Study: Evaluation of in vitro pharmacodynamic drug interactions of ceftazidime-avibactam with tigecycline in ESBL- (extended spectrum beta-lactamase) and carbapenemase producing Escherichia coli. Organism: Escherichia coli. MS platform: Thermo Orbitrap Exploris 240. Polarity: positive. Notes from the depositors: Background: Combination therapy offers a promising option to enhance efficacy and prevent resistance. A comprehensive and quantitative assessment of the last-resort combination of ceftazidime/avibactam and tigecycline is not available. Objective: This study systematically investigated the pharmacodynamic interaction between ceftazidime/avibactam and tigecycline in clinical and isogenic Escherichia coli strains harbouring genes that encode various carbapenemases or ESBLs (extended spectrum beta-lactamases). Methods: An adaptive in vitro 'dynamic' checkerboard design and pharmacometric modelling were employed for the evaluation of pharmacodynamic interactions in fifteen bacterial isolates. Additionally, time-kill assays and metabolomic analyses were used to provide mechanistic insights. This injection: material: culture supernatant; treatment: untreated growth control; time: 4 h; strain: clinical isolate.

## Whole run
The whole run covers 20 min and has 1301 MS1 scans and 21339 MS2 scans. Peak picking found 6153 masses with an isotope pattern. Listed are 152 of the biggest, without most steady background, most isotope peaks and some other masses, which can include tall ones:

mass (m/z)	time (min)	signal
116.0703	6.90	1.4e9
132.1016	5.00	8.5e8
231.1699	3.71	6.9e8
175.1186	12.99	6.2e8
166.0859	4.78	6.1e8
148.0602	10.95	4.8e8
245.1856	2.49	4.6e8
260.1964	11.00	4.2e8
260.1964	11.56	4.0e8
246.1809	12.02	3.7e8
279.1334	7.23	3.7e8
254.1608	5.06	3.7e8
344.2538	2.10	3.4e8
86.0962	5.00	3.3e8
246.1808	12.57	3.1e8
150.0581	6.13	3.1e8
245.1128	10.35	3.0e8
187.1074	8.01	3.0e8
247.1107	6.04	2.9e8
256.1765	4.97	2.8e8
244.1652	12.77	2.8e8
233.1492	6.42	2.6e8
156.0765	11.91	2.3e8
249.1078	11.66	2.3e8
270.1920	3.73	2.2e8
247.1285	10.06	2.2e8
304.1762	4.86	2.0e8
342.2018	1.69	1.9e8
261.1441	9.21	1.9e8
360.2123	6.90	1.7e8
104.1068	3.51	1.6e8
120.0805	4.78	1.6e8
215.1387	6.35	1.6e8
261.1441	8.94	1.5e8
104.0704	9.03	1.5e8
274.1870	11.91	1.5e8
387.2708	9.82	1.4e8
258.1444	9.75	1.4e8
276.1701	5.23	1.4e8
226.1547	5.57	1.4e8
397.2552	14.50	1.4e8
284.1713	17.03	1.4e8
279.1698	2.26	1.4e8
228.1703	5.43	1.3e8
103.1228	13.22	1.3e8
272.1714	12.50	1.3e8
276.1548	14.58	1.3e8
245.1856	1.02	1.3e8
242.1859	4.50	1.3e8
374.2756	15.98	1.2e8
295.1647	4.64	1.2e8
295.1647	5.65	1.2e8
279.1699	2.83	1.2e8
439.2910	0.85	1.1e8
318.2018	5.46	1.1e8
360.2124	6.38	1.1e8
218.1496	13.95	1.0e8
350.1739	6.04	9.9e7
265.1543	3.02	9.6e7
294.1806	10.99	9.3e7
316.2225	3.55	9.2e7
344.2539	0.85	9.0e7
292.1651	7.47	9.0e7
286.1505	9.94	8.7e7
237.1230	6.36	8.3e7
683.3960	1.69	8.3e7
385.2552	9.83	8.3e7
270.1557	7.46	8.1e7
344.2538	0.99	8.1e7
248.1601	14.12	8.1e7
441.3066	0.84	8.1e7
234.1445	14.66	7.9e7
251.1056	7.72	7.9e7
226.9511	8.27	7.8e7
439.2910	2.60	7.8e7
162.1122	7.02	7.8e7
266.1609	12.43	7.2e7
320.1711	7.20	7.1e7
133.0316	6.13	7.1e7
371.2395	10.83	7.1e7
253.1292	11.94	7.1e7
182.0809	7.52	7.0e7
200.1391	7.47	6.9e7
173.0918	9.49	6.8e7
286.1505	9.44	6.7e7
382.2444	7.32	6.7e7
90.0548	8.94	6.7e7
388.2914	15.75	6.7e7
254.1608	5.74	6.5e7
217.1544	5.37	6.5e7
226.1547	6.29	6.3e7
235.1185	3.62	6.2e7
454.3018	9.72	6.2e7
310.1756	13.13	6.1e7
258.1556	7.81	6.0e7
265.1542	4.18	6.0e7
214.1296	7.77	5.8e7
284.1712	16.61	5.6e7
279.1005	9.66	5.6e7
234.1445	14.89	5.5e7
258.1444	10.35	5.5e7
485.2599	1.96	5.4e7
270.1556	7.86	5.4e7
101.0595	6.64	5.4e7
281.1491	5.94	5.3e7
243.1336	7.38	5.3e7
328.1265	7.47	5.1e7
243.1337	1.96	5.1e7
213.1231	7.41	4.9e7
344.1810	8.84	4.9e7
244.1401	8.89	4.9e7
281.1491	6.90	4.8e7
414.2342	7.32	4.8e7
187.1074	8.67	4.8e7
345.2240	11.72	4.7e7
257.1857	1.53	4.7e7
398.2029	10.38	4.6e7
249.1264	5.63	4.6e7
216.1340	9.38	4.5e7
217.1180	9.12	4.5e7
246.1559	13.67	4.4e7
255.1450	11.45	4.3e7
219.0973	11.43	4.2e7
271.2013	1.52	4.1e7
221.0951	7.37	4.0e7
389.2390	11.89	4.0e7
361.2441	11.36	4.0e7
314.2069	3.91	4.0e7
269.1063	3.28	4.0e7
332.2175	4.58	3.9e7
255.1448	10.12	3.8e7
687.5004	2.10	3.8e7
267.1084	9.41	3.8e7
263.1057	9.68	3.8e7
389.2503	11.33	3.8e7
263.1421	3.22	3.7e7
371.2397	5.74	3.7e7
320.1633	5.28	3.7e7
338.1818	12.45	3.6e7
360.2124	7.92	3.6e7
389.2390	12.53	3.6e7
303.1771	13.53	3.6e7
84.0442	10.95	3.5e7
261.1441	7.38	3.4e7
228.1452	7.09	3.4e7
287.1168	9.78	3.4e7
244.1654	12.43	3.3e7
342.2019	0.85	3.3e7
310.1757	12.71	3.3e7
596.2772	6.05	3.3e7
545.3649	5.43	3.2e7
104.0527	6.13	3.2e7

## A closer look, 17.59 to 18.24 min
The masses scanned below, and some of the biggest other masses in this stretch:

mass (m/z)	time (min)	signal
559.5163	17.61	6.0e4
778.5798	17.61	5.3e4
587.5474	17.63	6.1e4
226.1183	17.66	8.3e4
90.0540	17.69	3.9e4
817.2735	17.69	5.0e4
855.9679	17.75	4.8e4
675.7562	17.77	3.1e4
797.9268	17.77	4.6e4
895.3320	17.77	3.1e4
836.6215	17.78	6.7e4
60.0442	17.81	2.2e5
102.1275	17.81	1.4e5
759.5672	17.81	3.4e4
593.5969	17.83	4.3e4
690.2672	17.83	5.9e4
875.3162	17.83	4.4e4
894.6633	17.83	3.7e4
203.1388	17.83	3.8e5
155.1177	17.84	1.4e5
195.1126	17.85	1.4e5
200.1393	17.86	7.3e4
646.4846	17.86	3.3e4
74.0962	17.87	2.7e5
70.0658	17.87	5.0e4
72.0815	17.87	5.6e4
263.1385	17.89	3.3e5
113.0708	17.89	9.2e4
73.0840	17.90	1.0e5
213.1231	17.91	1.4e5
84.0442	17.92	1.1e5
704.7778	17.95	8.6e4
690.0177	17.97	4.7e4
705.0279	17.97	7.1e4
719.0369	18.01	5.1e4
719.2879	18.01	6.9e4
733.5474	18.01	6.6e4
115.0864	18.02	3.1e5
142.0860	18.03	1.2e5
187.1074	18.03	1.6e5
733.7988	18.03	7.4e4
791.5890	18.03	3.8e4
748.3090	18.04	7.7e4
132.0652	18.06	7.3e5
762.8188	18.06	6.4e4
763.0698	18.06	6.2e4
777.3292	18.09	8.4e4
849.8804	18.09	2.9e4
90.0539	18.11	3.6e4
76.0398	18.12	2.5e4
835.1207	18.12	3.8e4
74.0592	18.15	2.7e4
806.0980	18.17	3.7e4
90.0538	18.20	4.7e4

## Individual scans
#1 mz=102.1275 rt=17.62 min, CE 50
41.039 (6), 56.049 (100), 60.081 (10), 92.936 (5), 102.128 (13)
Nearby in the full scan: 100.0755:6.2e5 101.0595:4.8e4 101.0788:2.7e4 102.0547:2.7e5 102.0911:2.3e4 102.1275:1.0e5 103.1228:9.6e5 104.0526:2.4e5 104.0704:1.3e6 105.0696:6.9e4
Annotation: C6H16N+; most likely C6H15N as [M+H]+. No structure assigned. The spectrum may be mixed.

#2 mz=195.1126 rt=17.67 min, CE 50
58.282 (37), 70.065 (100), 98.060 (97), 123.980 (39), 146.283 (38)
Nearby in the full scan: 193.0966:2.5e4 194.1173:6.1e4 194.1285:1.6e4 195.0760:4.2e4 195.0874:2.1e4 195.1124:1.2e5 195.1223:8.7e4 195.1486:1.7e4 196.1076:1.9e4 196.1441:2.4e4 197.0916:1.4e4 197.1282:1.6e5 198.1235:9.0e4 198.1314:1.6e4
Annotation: Composition C10H15N2O2+; not identified further. Likely class: Carboxylic acids and derivatives. The spectrum may be mixed.
Annotated peaks: m/z 70.065 C4H8N+ | m/z 98.060 C5H8NO+ (C5H7NO lost)

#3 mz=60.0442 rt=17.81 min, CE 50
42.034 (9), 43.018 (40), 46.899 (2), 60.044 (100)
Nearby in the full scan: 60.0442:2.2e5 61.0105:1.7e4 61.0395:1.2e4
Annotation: Composition C2H6NO+; not identified further.
Annotated peaks: m/z 42.034 C2H4N+ (H2O lost) | m/z 43.018 C2H3O+ (NH3 lost) | m/z 60.044 precursor

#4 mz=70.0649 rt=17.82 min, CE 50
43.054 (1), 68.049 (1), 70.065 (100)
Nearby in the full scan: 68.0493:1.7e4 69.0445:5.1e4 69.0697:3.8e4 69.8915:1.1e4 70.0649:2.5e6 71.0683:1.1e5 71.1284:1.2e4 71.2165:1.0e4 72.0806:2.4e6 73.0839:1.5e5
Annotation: Composition C4H8N+; not identified further.
Annotated peaks: m/z 43.054 C3H7+ (HCN lost) | m/z 70.065 precursor

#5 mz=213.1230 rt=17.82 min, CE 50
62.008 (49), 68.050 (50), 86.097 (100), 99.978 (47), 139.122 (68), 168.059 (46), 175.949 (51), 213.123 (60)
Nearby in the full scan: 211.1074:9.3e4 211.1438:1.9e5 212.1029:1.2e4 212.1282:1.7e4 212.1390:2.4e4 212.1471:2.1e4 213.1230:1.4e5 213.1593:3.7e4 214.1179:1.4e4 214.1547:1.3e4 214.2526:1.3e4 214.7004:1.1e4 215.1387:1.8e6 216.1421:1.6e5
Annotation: Ion formula probably C10H17N2O3+.
Annotated peaks: m/z 68.050 C4H6N+ | m/z 86.097 C5H12N+ | m/z 139.122 C8H15N2+ (C2H2O3 lost) | m/z 213.123 precursor

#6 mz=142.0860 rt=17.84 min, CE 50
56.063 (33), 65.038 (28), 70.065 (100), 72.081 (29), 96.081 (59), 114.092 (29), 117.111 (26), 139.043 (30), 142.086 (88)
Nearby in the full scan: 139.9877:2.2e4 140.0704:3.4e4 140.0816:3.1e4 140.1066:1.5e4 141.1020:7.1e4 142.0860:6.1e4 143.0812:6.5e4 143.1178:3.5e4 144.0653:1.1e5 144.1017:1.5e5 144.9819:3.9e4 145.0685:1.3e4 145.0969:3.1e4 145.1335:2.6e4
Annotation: C7H12NO2+; most likely C7H11NO2 as [M+H]+. No structure assigned.
Annotated peaks: m/z 65.038 C5H5+ (C2H7NO2 lost) | m/z 70.065 C4H8N+ (C3H4O2 lost) | m/z 72.081 C4H10N+ (C3H2O2 lost) | m/z 96.081 C6H10N+ (CH2O2 lost) | m/z 114.092 C6H12NO+ (CO lost) | m/z 142.086 precursor

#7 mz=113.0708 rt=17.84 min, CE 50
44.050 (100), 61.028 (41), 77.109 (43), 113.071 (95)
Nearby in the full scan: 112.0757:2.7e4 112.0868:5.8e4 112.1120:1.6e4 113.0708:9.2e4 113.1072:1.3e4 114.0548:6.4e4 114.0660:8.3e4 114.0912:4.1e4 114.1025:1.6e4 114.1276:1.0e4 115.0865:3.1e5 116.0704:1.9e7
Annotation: Composition C5H9N2O+; not identified further.
Annotated peaks: m/z 44.050 C2H6N+ (C3H3NO lost) | m/z 113.071 precursor

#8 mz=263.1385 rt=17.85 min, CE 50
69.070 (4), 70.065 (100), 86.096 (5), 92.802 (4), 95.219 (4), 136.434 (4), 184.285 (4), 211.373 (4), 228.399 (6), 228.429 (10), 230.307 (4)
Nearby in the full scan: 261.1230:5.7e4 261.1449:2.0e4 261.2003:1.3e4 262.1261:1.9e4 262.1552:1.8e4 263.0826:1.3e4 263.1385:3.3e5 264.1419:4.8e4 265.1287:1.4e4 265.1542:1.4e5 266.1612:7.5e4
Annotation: C14H19N2O3+; most likely C14H18N2O3 as [M+H]+. No structure assigned.
Annotated peaks: m/z 70.065 C4H8N+ | m/z 86.096 C5H12N+

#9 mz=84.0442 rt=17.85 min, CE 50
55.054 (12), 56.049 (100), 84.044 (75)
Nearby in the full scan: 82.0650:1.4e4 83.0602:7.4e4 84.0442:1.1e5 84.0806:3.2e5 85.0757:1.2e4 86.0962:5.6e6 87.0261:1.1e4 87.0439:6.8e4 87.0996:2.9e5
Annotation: C4H6NO+; most likely C4H5NO as [M+H]+. No structure assigned. The spectrum may be mixed.
Annotated peaks: m/z 56.049 C3H6N+ (CO lost) | m/z 84.044 precursor

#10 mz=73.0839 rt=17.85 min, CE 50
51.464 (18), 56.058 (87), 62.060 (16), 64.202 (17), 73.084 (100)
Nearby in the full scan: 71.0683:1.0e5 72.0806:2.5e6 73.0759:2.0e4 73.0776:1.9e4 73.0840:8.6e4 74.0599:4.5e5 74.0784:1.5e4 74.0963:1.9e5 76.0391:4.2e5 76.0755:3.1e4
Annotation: Composition C4H10N+; not identified further. What was isolated is the M+1 isotope of that ion.

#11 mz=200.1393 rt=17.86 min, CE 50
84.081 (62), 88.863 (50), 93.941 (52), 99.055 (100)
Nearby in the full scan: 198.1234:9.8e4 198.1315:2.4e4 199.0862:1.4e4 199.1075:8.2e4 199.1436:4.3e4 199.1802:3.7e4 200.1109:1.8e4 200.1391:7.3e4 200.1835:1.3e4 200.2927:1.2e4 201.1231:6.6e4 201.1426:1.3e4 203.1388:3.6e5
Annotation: Composition C9H18N3O2+; not identified further. A better scan would help confirm this.
Annotated peaks: m/z 84.081 C5H10N+ | m/z 99.055 C4H7N2O+

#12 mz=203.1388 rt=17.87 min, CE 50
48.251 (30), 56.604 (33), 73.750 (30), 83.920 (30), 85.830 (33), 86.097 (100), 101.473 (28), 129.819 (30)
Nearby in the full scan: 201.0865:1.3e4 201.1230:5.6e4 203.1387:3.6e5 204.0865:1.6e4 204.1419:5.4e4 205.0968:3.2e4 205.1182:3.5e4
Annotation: Composition C9H19N2O3+; not identified further. A better scan would help confirm this. Some main peaks are unassigned, so the spectrum may be mixed.

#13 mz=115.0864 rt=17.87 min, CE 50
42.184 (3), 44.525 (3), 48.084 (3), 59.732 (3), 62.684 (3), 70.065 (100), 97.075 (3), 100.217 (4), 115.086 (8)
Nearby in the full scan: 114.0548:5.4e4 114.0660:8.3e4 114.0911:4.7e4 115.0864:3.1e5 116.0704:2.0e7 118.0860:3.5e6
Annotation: Composition C5H11N2O+; not identified further. Likely class: Carboxylic acids and derivatives.
Annotated peaks: m/z 70.065 C4H8N+ (CH3NO lost) | m/z 115.086 precursor
Ranked candidates: 3-aminopiperidin-2-one, NC1CCCNC1=O as [M+H]+ (0.27) | Ornithine, NCCCC(N)C(=O)O as [M+H-H2O]+ (0.27) | prolinamide, NC(=O)C1CCCN1 as [M+H]+ (0.07) | none of these (0.39)

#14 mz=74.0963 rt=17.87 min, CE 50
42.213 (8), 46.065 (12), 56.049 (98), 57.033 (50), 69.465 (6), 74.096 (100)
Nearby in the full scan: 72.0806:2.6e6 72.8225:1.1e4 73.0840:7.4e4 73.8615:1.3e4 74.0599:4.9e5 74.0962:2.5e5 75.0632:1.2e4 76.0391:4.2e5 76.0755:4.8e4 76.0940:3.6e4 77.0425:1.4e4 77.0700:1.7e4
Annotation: Ion formula probably C4H12N+. The spectrum may be mixed.

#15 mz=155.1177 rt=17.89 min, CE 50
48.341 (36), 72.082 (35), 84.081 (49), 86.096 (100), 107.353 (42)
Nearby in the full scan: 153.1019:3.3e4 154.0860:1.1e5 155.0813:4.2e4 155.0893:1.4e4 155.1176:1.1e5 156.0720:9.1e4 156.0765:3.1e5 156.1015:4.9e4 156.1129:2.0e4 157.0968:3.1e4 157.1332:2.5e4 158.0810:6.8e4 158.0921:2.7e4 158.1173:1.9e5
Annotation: Composition C8H15N2O+; not identified further.
Annotated peaks: m/z 84.081 C5H10N+ (C3H5NO lost) | m/z 86.096 C5H12N+ (C3H3NO lost)

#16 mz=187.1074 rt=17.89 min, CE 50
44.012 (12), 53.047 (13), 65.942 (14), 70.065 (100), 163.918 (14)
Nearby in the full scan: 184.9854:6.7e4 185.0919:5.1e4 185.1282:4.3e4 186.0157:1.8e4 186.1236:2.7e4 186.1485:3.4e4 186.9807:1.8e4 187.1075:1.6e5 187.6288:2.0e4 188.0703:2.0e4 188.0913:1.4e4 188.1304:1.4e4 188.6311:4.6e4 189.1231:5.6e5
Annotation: C8H15N2O3+; most likely C8H14N2O3 as [M+H]+. No structure assigned. Likely class: Carboxylic acids and derivatives.
Annotated peaks: m/z 44.012 CH2NO+ | m/z 70.065 C4H8N+
Ranked candidates for C8H14N2O3 [M+H]+: Alanyl-proline, CC(N)C(=O)N1CCCC1C(=O)O (0.35) | Methyl prolylglycinate, COC(=O)CNC(=O)C1CCCN1 (0.04) | none of these (0.61)

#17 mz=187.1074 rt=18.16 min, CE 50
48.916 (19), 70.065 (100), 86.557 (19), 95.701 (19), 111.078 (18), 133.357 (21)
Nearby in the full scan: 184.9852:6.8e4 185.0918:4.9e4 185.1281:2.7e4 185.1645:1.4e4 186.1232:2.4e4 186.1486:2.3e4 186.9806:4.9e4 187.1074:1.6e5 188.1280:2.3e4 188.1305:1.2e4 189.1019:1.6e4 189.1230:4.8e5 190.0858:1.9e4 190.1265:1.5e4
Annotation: C8H15N2O3+; most likely C8H14N2O3 as [M+H]+. No structure assigned. Likely class: Carboxylic acids and derivatives.
Annotated peaks: m/z 70.065 C4H8N+
Ranked candidates for C8H14N2O3 [M+H]+: Alanyl-proline, CC(N)C(=O)N1CCCC1C(=O)O (0.08) | H-pro-ala-oh, CC(NC(=O)C1CCCN1)C(=O)O (0.06) | none of these (0.86)

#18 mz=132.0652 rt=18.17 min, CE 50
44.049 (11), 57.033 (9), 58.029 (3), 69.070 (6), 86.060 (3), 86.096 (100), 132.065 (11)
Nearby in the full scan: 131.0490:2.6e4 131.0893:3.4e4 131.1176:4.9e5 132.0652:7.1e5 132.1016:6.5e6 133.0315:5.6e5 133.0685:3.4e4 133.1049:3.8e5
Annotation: Composition C5H10NO3+; not identified further. Some main peaks are unassigned, so the spectrum may be mixed. The spectrum may be mixed.

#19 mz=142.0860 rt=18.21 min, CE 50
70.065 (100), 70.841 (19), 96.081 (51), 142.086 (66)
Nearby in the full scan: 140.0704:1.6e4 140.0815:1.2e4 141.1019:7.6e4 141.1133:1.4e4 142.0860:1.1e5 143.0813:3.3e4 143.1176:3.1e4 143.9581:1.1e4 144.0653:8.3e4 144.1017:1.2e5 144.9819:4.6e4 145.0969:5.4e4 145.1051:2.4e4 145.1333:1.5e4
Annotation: Composition C7H12NO2+; not identified further.
Annotated peaks: m/z 70.065 C4H8N+ (C3H4O2 lost) | m/z 96.081 C6H10N+ (CH2O2 lost) | m/z 142.086 precursor
Ranked candidates for C7H11NO2 [M+H]+: CC1OC(=O)C2CCCN12 (0.18) | none of these (0.82)

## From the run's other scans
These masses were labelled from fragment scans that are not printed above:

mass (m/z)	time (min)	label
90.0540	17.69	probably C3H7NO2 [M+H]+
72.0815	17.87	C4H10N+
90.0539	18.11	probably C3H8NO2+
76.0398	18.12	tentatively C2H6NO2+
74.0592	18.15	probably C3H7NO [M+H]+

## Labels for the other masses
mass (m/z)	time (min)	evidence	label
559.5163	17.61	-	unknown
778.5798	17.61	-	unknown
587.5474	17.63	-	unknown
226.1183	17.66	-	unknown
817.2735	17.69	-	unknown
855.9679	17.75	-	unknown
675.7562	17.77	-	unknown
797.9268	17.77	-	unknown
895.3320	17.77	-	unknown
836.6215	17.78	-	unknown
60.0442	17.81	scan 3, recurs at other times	C2H6NO+ (perhaps background, or a peak's tail)
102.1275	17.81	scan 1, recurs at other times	probably C6H15N [M+H]+ (the spectrum may be mixed) (perhaps background, or a peak's tail)
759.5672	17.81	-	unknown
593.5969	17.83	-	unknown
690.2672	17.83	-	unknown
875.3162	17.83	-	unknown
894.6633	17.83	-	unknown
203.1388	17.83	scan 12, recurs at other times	probably C9H19N2O3+ (the spectrum may be mixed) (perhaps background, or a peak's tail)
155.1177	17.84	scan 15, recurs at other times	C8H15N2O+ (perhaps background, or a peak's tail)
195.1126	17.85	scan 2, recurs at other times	C10H15N2O2+ (the spectrum may be mixed) (perhaps background, or a peak's tail)
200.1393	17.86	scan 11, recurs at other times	probably C9H18N3O2+ (perhaps background, or a peak's tail)
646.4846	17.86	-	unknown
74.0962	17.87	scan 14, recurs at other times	tentatively C4H12N+ (the spectrum may be mixed) (perhaps background, or a peak's tail)
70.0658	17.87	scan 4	C4H8N+
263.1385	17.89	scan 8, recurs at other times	probably C14H18N2O3 [M+H]+ (perhaps background, or a peak's tail)
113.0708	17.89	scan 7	C5H9N2O+
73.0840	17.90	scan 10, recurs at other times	perhaps an isotope peak of C4H10N+ (perhaps background, or a peak's tail)
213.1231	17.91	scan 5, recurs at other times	tentatively C10H17N2O3+ (perhaps background, or a peak's tail)
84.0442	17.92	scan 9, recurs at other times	probably C4H5NO [M+H]+ (the spectrum may be mixed) (perhaps background, or a peak's tail)
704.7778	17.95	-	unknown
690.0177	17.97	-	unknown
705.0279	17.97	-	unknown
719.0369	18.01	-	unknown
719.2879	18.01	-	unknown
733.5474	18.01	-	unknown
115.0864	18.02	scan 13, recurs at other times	C5H11N2O+ (perhaps background, or a peak's tail)
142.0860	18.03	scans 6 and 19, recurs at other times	probably C7H11NO2 [M+H]+ (perhaps background, or a peak's tail)
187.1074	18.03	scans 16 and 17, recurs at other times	probably C8H14N2O3 [M+H]+ (perhaps background, or a peak's tail)
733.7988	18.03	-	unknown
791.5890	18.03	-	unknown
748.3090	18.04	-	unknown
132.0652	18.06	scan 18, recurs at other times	probably C5H10NO3+ (the spectrum may be mixed) (perhaps background, or a peak's tail)
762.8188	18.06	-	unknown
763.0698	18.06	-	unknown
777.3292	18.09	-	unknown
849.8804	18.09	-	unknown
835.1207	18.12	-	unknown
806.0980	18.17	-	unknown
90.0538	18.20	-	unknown